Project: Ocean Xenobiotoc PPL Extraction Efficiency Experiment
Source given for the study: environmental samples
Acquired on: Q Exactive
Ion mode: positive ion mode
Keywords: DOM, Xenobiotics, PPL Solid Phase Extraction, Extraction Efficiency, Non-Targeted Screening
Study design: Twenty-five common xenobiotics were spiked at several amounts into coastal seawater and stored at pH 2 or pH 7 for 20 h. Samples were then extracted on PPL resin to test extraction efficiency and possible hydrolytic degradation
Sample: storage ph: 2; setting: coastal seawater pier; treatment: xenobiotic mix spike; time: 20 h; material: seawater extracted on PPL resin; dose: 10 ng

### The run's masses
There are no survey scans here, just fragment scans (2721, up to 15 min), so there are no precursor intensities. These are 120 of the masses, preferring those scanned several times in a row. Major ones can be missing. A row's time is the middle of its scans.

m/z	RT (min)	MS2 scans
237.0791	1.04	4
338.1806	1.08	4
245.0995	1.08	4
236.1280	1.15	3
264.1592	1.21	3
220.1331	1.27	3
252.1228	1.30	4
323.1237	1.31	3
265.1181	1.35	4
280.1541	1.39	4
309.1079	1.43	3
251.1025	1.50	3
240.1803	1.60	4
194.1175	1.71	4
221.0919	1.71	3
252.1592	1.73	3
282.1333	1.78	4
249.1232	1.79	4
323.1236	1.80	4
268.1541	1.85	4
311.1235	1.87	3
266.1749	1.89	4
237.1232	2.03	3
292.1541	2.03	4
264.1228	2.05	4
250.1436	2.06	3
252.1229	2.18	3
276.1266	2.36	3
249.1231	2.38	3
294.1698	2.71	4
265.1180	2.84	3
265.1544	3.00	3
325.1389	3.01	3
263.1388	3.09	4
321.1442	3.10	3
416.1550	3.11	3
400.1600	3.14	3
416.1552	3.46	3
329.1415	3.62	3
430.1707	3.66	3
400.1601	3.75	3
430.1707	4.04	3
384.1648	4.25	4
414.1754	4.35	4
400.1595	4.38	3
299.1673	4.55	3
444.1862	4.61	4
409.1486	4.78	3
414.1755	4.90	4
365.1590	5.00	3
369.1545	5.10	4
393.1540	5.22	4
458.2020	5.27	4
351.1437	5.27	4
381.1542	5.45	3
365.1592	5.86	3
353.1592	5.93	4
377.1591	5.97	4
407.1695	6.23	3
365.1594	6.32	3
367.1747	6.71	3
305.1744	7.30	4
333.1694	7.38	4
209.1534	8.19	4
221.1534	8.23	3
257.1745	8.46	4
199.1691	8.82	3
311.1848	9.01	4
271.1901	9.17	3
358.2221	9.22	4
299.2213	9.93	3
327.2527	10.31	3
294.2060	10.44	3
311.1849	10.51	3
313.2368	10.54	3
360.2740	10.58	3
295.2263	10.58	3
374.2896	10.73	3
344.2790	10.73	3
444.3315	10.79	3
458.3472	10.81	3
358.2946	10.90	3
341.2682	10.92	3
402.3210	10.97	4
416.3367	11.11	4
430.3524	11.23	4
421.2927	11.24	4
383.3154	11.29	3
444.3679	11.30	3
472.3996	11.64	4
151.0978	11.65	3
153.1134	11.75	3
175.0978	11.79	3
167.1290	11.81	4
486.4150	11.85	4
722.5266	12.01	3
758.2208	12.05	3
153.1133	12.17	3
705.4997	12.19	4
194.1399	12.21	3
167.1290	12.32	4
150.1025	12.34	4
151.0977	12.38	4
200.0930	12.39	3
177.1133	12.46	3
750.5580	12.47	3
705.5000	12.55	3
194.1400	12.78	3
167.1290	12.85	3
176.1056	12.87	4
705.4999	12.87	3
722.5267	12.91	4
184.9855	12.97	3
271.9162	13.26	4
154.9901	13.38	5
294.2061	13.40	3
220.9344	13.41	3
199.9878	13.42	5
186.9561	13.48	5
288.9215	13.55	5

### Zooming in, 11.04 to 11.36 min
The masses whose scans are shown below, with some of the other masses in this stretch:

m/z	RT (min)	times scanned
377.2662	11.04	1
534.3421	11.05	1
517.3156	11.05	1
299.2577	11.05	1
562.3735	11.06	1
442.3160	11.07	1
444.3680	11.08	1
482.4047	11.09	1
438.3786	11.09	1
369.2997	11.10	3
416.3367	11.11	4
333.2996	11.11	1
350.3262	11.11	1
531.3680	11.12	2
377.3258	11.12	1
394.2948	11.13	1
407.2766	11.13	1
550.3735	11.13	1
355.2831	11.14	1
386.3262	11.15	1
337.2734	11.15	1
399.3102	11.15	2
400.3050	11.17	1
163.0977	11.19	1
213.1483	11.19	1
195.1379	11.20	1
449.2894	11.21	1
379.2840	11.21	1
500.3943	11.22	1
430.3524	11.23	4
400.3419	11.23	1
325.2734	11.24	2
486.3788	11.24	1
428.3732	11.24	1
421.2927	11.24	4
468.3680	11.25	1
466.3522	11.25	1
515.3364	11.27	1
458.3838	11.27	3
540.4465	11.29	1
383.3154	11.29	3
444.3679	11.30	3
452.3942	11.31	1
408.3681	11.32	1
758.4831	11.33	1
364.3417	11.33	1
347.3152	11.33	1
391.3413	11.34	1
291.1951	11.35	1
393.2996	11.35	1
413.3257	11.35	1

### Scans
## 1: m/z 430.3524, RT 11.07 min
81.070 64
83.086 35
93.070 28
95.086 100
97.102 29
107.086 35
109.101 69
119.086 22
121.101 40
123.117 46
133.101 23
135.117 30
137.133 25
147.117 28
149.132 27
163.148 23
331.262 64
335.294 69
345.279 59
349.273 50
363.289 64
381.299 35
Ion C24H48NO5+, likely [M+NH4]+ of C24H44O5; structure open.
Peak formulas, by exact mass: 363.289: C23H39O3+; 345.279: C23H37O2+; 335.294: C22H39O2+; 163.148: C12H19+; 149.132: C11H17+; 147.117: C11H15+; 137.133: C10H17+; 135.117: C10H15+; 123.117: C9H15+; 119.086: C9H11+; 109.101: C8H13+; 107.086: C8H11+; 97.102: C7H13+; 95.086: C7H11+; 93.070: C7H9+; 83.086: C6H11+; 81.070: C6H9+

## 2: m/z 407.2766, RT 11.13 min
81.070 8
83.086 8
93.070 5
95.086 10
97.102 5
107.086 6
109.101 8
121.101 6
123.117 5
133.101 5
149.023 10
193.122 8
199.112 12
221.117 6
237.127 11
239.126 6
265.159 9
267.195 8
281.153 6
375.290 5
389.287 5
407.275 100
Ion C22H40NaO5+, likely [M+Na]+ of C22H40O5; structure open. This ion alone may not settle the call.
Peak formulas, by exact mass: 407.275: C22H40NaO5+ (precursor); 267.195: C16H27O3+; 239.126: C11H20NaO4+; 221.117: C13H17O3+; 199.112: C14H15O+; 193.122: C12H17O2+; 123.117: C9H15+; 109.101: C8H13+; 107.086: C8H11+; 97.102: C7H13+; 95.086: C7H11+; 93.070: C7H9+; 83.086: C6H11+; 81.070: C6H9+

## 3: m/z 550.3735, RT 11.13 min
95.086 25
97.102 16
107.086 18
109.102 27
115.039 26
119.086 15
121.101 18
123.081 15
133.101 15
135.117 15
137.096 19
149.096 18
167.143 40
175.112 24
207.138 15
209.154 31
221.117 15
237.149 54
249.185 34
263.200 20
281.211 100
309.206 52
Ion formula probably C31H52NO7+.
Peak formulas, by exact mass: 281.211: C17H29O3+; 249.185: C16H25O2+; 237.149: C14H21O3+; 221.117: C13H17O3+; 209.154: C13H21O2+; 207.138: C13H19O2+; 175.112: C12H15O+; 167.143: C11H19O+; 149.096: C10H13O+; 137.096: C9H13O+; 135.117: C10H15+; 123.081: C8H11O+; 119.086: C9H11+; 115.039: C5H7O3+; 109.102: C8H13+; 107.086: C8H11+; 97.102: C7H13+; 95.086: C7H11+

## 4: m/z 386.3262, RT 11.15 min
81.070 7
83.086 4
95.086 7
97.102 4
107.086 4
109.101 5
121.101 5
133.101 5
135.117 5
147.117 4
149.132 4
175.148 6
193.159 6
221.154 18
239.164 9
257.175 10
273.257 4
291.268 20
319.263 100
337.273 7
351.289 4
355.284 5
Ion formula C22H44NO4+; adduct and structure open.

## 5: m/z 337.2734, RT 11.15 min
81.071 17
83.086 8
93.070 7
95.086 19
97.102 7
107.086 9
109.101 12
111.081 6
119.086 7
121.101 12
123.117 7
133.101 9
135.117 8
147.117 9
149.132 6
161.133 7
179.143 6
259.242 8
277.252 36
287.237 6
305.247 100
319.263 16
Ion formula C21H37O3+; adduct and structure open.
Peak formulas, by exact mass: 319.263: C21H35O2+; 305.247: C20H33O2+; 287.237: C20H31O+; 277.252: C19H33O+; 259.242: C19H31+; 179.143: C12H19O+; 161.133: C12H17+; 149.132: C11H17+; 147.117: C11H15+; 135.117: C10H15+; 123.117: C9H15+; 119.086: C9H11+; 111.081: C7H11O+; 109.101: C8H13+; 107.086: C8H11+; 97.102: C7H13+; 95.086: C7H11+; 93.070: C7H9+; 83.086: C6H11+; 81.071: C6H9+

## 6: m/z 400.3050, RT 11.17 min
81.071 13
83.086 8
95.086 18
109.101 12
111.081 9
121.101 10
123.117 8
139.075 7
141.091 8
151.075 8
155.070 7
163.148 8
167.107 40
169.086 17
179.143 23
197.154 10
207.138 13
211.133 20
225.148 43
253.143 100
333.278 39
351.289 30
Candidate ion formulas, none certain: C22H42NO5+, score 0.60. If C22H42NO5+: fragment formulas: 225.148 C13H21O3+, 211.133 C12H19O3+, 207.138 C13H19O2+, 197.154 C12H21O2+, 179.143 C12H19O+, 169.086 C9H13O3+, 167.107 C10H15O2+, 163.148 C12H19+, 155.070 C8H11O3+, 151.075 C9H11O2+, 141.091 C8H13O2+, 139.075 C8H11O2+, 123.117 C9H15+, 111.081 C7H11O+, 109.101 C8H13+, 95.086 C7H11+, 83.086 C6H11+, 81.071 C6H9+. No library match.

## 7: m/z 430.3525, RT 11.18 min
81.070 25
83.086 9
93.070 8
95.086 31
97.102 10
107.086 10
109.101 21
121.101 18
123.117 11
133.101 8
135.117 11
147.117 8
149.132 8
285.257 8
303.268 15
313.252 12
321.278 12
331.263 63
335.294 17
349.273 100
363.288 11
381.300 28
Ion C24H48NO5+, likely [M+NH4]+ of C24H44O5; structure open.

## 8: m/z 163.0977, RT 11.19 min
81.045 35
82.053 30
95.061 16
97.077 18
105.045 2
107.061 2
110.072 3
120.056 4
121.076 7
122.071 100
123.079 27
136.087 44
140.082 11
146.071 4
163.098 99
Ion formula C8H11N4+; adduct and structure open.
Peak formulas, by exact mass: 163.098: C8H11N4+ (precursor); 146.071: C8H8N3+; 136.087: C7H10N3+; 123.079: C6H9N3+•; 122.071: C6H8N3+; 121.076: C7H9N2+; 97.077: C5H9N2+; 95.061: C5H7N2+; 81.045: C4H5N2+

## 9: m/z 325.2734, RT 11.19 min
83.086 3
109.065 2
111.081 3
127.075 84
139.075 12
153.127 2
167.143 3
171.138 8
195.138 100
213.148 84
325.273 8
Ion C20H37O3+, likely [M+H]+ of C20H36O3; structure open.
Peak formulas, by exact mass: 325.273: C20H37O3+ (precursor); 213.148: C12H21O3+; 195.138: C12H19O2+; 171.138: C10H19O2+; 139.075: C8H11O2+; 127.075: C7H11O2+

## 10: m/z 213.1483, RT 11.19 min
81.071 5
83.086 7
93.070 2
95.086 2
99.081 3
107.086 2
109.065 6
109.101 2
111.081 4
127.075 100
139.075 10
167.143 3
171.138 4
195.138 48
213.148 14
Ion formula C12H21O3+; adduct and structure open.
Peak formulas, by exact mass: 213.148: C12H21O3+ (precursor); 195.138: C12H19O2+; 171.138: C10H19O2+; 139.075: C8H11O2+; 127.075: C7H11O2+; 109.065: C7H9O+; 83.086: C6H11+; 81.071: C6H9+

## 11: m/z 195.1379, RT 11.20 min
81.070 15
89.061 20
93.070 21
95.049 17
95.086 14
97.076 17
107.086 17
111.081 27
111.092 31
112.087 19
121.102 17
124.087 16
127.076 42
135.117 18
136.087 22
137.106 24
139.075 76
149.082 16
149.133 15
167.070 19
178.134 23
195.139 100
Ion formula C12H19O2+; adduct and structure open.
Peak formulas, by exact mass: 195.139: C12H19O2+ (precursor); 149.133: C11H17+; 139.075: C8H11O2+; 135.117: C10H15+; 127.076: C7H11O2+; 111.081: C7H11O+; 107.086: C8H11+; 95.086: C7H11+; 95.049: C6H7O+; 93.070: C7H9+; 81.070: C6H9+

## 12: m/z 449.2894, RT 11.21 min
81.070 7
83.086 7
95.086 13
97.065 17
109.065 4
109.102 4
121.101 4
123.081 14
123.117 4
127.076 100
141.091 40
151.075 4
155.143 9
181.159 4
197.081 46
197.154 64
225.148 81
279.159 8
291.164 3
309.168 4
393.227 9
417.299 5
Ion formula C26H41O6+; adduct and structure open.
Peak formulas, by exact mass: 393.227: C22H33O6+; 279.159: C16H23O4+; 225.148: C13H21O3+; 197.154: C12H21O2+; 197.081: C10H13O4+; 181.159: C12H21O+; 155.143: C10H19O+; 151.075: C9H11O2+; 141.091: C8H13O2+; 127.076: C7H11O2+; 123.117: C9H15+; 123.081: C8H11O+; 109.102: C8H13+; 97.065: C6H9O+; 95.086: C7H11+; 83.086: C6H11+; 81.070: C6H9+

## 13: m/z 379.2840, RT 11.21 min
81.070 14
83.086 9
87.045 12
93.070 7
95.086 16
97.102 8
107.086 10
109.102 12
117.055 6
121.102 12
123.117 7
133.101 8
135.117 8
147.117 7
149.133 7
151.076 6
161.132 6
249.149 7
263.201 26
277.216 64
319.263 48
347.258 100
Ion formula C23H39O4+; adduct and structure open.
Peak formulas, by exact mass: 347.258: C22H35O3+; 319.263: C21H35O2+; 277.216: C18H29O2+; 263.201: C17H27O2+; 249.149: C15H21O3+; 161.132: C12H17+; 151.076: C9H11O2+; 149.133: C11H17+; 147.117: C11H15+; 135.117: C10H15+; 123.117: C9H15+; 117.055: C5H9O3+; 109.102: C8H13+; 107.086: C8H11+; 97.102: C7H13+; 95.086: C7H11+; 93.070: C7H9+; 87.045: C4H7O2+; 83.086: C6H11+; 81.070: C6H9+

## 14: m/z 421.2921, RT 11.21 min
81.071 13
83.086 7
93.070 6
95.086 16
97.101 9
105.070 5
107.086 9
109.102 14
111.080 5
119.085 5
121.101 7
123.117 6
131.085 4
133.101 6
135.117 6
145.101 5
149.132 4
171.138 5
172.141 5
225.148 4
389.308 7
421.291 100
Fragments with one fitting formula: 119.085 C9H11+, 111.080 C7H11O+, 109.102 C8H13+, 107.086 C8H11+, 105.070 C8H9+, 97.101 C7H13+, 95.086 C7H11+, 93.070 C7H9+, 83.086 C6H11+, 81.071 C6H9+. Candidate ion formulas, none certain: C23H42NaO5+, score 0.09. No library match.

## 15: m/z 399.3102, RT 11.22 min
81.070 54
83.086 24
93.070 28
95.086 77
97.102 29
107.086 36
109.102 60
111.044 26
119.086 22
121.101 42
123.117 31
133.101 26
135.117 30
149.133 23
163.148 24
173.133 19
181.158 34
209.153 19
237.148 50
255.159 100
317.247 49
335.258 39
Ion C23H43O5+, likely [M+H]+ of C23H42O5; structure open.
Peak formulas, by exact mass: 335.258: C21H35O3+; 317.247: C21H33O2+; 255.159: C14H23O4+; 181.158: C12H21O+; 173.133: C13H17+; 163.148: C12H19+; 149.133: C11H17+; 135.117: C10H15+; 123.117: C9H15+; 119.086: C9H11+; 111.044: C6H7O2+; 109.102: C8H13+; 107.086: C8H11+; 97.102: C7H13+; 95.086: C7H11+; 93.070: C7H9+; 83.086: C6H11+; 81.070: C6H9+

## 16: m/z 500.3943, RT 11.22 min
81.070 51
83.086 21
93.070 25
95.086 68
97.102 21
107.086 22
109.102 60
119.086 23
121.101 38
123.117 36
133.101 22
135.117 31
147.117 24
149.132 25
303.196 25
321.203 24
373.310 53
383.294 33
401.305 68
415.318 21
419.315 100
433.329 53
Ion C28H54NO6+, likely [M+NH4]+ of C28H50O6; structure open.
Peak formulas, by exact mass: 419.315: C26H43O4+; 401.305: C26H41O3+; 373.310: C25H41O2+; 149.132: C11H17+; 147.117: C11H15+; 135.117: C10H15+; 123.117: C9H15+; 119.086: C9H11+; 109.102: C8H13+; 107.086: C8H11+; 97.102: C7H13+; 95.086: C7H11+; 93.070: C7H9+; 83.086: C6H11+; 81.070: C6H9+

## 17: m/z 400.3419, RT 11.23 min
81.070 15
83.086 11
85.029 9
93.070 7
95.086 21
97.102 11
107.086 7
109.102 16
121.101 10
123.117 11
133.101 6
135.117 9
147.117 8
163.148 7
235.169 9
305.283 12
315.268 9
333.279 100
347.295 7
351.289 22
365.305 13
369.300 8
Tentatively the lipid FA 22:2;O2 methyl ester (C23H42O4, [M+NH4]+).
Peak formulas, by exact mass: 369.300: C22H41O4+; 365.305: C23H41O3+; 347.295: C23H39O2+; 333.279: C22H37O2+; 315.268: C22H35O+; 163.148: C12H19+; 147.117: C11H15+; 135.117: C10H15+; 123.117: C9H15+; 109.102: C8H13+; 107.086: C8H11+; 97.102: C7H13+; 95.086: C7H11+; 93.070: C7H9+; 85.029: C4H5O2+; 83.086: C6H11+; 81.070: C6H9+

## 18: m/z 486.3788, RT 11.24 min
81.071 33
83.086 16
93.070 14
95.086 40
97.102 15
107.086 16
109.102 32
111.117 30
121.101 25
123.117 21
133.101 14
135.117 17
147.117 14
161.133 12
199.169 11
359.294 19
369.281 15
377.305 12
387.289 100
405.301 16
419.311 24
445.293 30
Ion C27H52NO6+, likely [M+NH4]+ of C27H48O6; structure open.
Peak formulas, by exact mass: 405.301: C25H41O4+; 387.289: C25H39O3+; 377.305: C24H41O3+; 359.294: C24H39O2+; 199.169: C12H23O2+; 161.133: C12H17+; 147.117: C11H15+; 135.117: C10H15+; 123.117: C9H15+; 111.117: C8H15+; 109.102: C8H13+; 107.086: C8H11+; 97.102: C7H13+; 95.086: C7H11+; 93.070: C7H9+; 83.086: C6H11+; 81.071: C6H9+

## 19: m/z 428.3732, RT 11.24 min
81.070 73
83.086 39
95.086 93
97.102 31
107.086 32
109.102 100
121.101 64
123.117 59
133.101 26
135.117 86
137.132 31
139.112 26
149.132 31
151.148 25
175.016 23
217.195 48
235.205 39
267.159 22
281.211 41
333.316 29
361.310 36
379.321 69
Ion C25H50NO4+, likely [M+NH4]+ of C25H46O4; structure open.
Peak formulas, by exact mass: 379.321: C24H43O3+; 361.310: C24H41O2+; 333.316: C23H41O+; 235.205: C16H27O+; 217.195: C16H25+; 151.148: C11H19+; 149.132: C11H17+; 139.112: C9H15O+; 137.132: C10H17+; 135.117: C10H15+; 123.117: C9H15+; 109.102: C8H13+; 107.086: C8H11+; 97.102: C7H13+; 95.086: C7H11+; 83.086: C6H11+; 81.070: C6H9+

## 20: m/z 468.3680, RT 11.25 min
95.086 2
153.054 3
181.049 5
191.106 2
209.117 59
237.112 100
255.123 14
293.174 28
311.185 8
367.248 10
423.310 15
Ion formula C27H50NO5+; adduct and structure open. This ion alone may not settle the call.
Peak formulas, by exact mass: 423.310: C25H43O5+; 367.248: C21H35O5+; 255.123: C13H19O5+; 237.112: C13H17O4+; 209.117: C12H17O3+; 181.049: C9H9O4+

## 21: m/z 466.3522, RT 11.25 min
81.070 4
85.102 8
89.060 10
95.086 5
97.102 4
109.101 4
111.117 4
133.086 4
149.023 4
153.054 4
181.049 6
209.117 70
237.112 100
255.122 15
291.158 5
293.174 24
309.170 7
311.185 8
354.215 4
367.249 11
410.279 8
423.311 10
Ion formula probably C27H48NO5+.
Peak formulas, by exact mass: 423.311: C25H43O5+; 367.249: C21H35O5+; 311.185: C17H27O5+; 309.170: C17H25O5+; 255.122: C13H19O5+; 237.112: C13H17O4+; 209.117: C12H17O3+; 181.049: C9H9O4+; 153.054: C8H9O3+; 109.101: C8H13+; 97.102: C7H13+; 95.086: C7H11+; 85.102: C6H13+; 81.070: C6H9+

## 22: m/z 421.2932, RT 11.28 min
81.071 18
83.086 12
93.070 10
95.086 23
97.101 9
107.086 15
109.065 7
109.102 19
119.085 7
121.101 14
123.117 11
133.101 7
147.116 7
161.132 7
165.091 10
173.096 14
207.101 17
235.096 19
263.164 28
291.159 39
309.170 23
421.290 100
Fragments with one fitting formula: 123.117 C9H15+, 109.102 C8H13+, 109.065 C7H9O+, 107.086 C8H11+, 97.101 C7H13+, 95.086 C7H11+, 93.070 C7H9+, 83.086 C6H11+, 81.071 C6H9+. Formula: undetermined. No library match.

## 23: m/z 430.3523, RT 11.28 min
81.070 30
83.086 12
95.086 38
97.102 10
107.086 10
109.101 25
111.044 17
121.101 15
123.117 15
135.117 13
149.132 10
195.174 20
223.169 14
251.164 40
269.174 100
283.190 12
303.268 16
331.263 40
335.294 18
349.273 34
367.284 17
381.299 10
Ion C24H48NO5+, likely [M+NH4]+ of C24H44O5; structure open.

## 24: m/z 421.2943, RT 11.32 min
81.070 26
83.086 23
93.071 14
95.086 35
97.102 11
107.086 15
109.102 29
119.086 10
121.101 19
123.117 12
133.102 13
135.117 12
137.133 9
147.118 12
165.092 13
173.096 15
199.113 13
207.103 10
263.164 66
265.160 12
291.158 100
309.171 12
Fragments with one fitting formula: 137.133 C10H17+, 135.117 C10H15+, 123.117 C9H15+, 119.086 C9H11+, 109.102 C8H13+, 107.086 C8H11+, 95.086 C7H11+, 93.071 C7H9+, 83.086 C6H11+, 81.070 C6H9+. Formula: undetermined. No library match.

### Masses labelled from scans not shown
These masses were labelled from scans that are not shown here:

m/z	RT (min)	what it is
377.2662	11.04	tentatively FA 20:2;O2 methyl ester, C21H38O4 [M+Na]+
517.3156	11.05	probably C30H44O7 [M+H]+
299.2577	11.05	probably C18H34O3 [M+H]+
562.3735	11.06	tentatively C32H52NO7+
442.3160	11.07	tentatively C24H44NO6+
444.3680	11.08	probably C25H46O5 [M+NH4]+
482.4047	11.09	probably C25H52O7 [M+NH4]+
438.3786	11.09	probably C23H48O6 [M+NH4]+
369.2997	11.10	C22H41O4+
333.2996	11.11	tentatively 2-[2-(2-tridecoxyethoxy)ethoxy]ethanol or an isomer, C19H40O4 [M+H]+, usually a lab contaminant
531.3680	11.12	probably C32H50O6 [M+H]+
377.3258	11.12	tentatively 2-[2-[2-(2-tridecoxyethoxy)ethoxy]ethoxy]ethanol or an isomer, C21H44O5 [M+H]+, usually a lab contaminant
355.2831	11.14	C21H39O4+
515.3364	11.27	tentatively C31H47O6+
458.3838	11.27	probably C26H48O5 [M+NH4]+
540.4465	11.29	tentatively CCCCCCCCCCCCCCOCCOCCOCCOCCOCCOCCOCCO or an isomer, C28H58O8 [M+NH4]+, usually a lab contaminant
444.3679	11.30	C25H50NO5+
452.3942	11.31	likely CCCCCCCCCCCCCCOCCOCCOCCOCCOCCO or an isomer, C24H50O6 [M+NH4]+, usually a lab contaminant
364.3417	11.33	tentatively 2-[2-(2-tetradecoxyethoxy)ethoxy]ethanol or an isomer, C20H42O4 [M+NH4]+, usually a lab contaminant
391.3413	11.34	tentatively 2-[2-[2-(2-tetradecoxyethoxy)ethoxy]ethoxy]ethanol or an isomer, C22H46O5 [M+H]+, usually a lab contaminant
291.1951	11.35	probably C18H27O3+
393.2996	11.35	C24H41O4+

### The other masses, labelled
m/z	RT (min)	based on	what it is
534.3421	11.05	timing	probably [M+NH4]+ of the molecule that gives 517.3156 (C30H44O7)
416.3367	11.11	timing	probably [M+NH4]+ of the molecule that gives 399.3102 (C23H42O5)
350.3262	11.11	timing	probably [M+NH4]+ of the molecule that gives 333.2996 (tentatively 2-[2-(2-tridecoxyethoxy)ethoxy]ethanol or an isomer), usually a lab contaminant
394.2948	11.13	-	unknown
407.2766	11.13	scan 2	probably C22H40O5 [M+Na]+
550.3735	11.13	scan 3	tentatively C31H52NO7+
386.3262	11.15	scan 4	probably C22H44NO4+
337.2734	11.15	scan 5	C21H37O3+
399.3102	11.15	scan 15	probably C23H42O5 [M+H]+
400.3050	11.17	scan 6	unknown
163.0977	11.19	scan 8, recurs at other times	C8H11N4+ (perhaps background, or a peak's tail)
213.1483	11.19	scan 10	C12H21O3+
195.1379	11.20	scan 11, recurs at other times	C12H19O2+ (perhaps background, or a peak's tail)
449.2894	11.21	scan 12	C26H41O6+
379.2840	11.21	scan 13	C23H39O4+
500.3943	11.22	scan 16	probably C28H50O6 [M+NH4]+
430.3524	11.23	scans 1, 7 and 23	probably C24H44O5 [M+NH4]+
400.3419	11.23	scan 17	tentatively FA 22:2;O2 methyl ester, C23H42O4 [M+NH4]+
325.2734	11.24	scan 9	probably C20H36O3 [M+H]+
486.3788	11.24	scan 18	probably C27H48O6 [M+NH4]+
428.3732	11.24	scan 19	probably C25H46O4 [M+NH4]+
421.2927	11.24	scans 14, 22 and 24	unknown
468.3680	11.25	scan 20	probably C27H50NO5+
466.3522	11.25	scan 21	tentatively C27H48NO5+
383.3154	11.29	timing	probably [M+H]+ of the molecule that gives 400.3419 (tentatively FA 22:2;O2 methyl ester)
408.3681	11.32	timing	probably [M+NH4]+ of the molecule that gives 391.3413 (C22H46O5), usually a lab contaminant
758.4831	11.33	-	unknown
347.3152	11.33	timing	probably [M+H]+ of the molecule that gives 364.3417 (tentatively 2-[2-(2-tetradecoxyethoxy)ethoxy]ethanol or an isomer), usually a lab contaminant
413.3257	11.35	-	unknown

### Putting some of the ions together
- At 11.05 min, 2 masses probably come from one molecule, C30H44O7: 517.3156 [M+H]+ and 534.3421 [M+NH4]+.
- At 11.11 min, 2 masses probably come from one molecule, tentatively 2-[2-(2-tridecoxyethoxy)ethoxy]ethanol or an isomer (C19H40O4), usually a lab contaminant: 333.2996 [M+H]+ and 350.3262 [M+NH4]+.
- At 11.15 min, 2 masses probably come from one molecule, C23H42O5: 399.3102 [M+H]+ and 416.3367 [M+NH4]+.
- At 11.23 min, 2 masses probably come from one molecule, tentatively FA 22:2;O2 methyl ester (C23H42O4): 400.3419 [M+NH4]+ and 383.3154 [M+H]+.
- At 11.33 min, 2 masses probably come from one molecule, tentatively 2-[2-(2-tetradecoxyethoxy)ethoxy]ethanol or an isomer (C20H42O4), usually a lab contaminant: 364.3417 [M+NH4]+ and 347.3152 [M+H]+.
- At 11.34 min, 2 masses probably come from one molecule, tentatively 2-[2-[2-(2-tetradecoxyethoxy)ethoxy]ethoxy]ethanol or an isomer (C22H46O5), usually a lab contaminant: 391.3413 [M+H]+ and 408.3681 [M+NH4]+.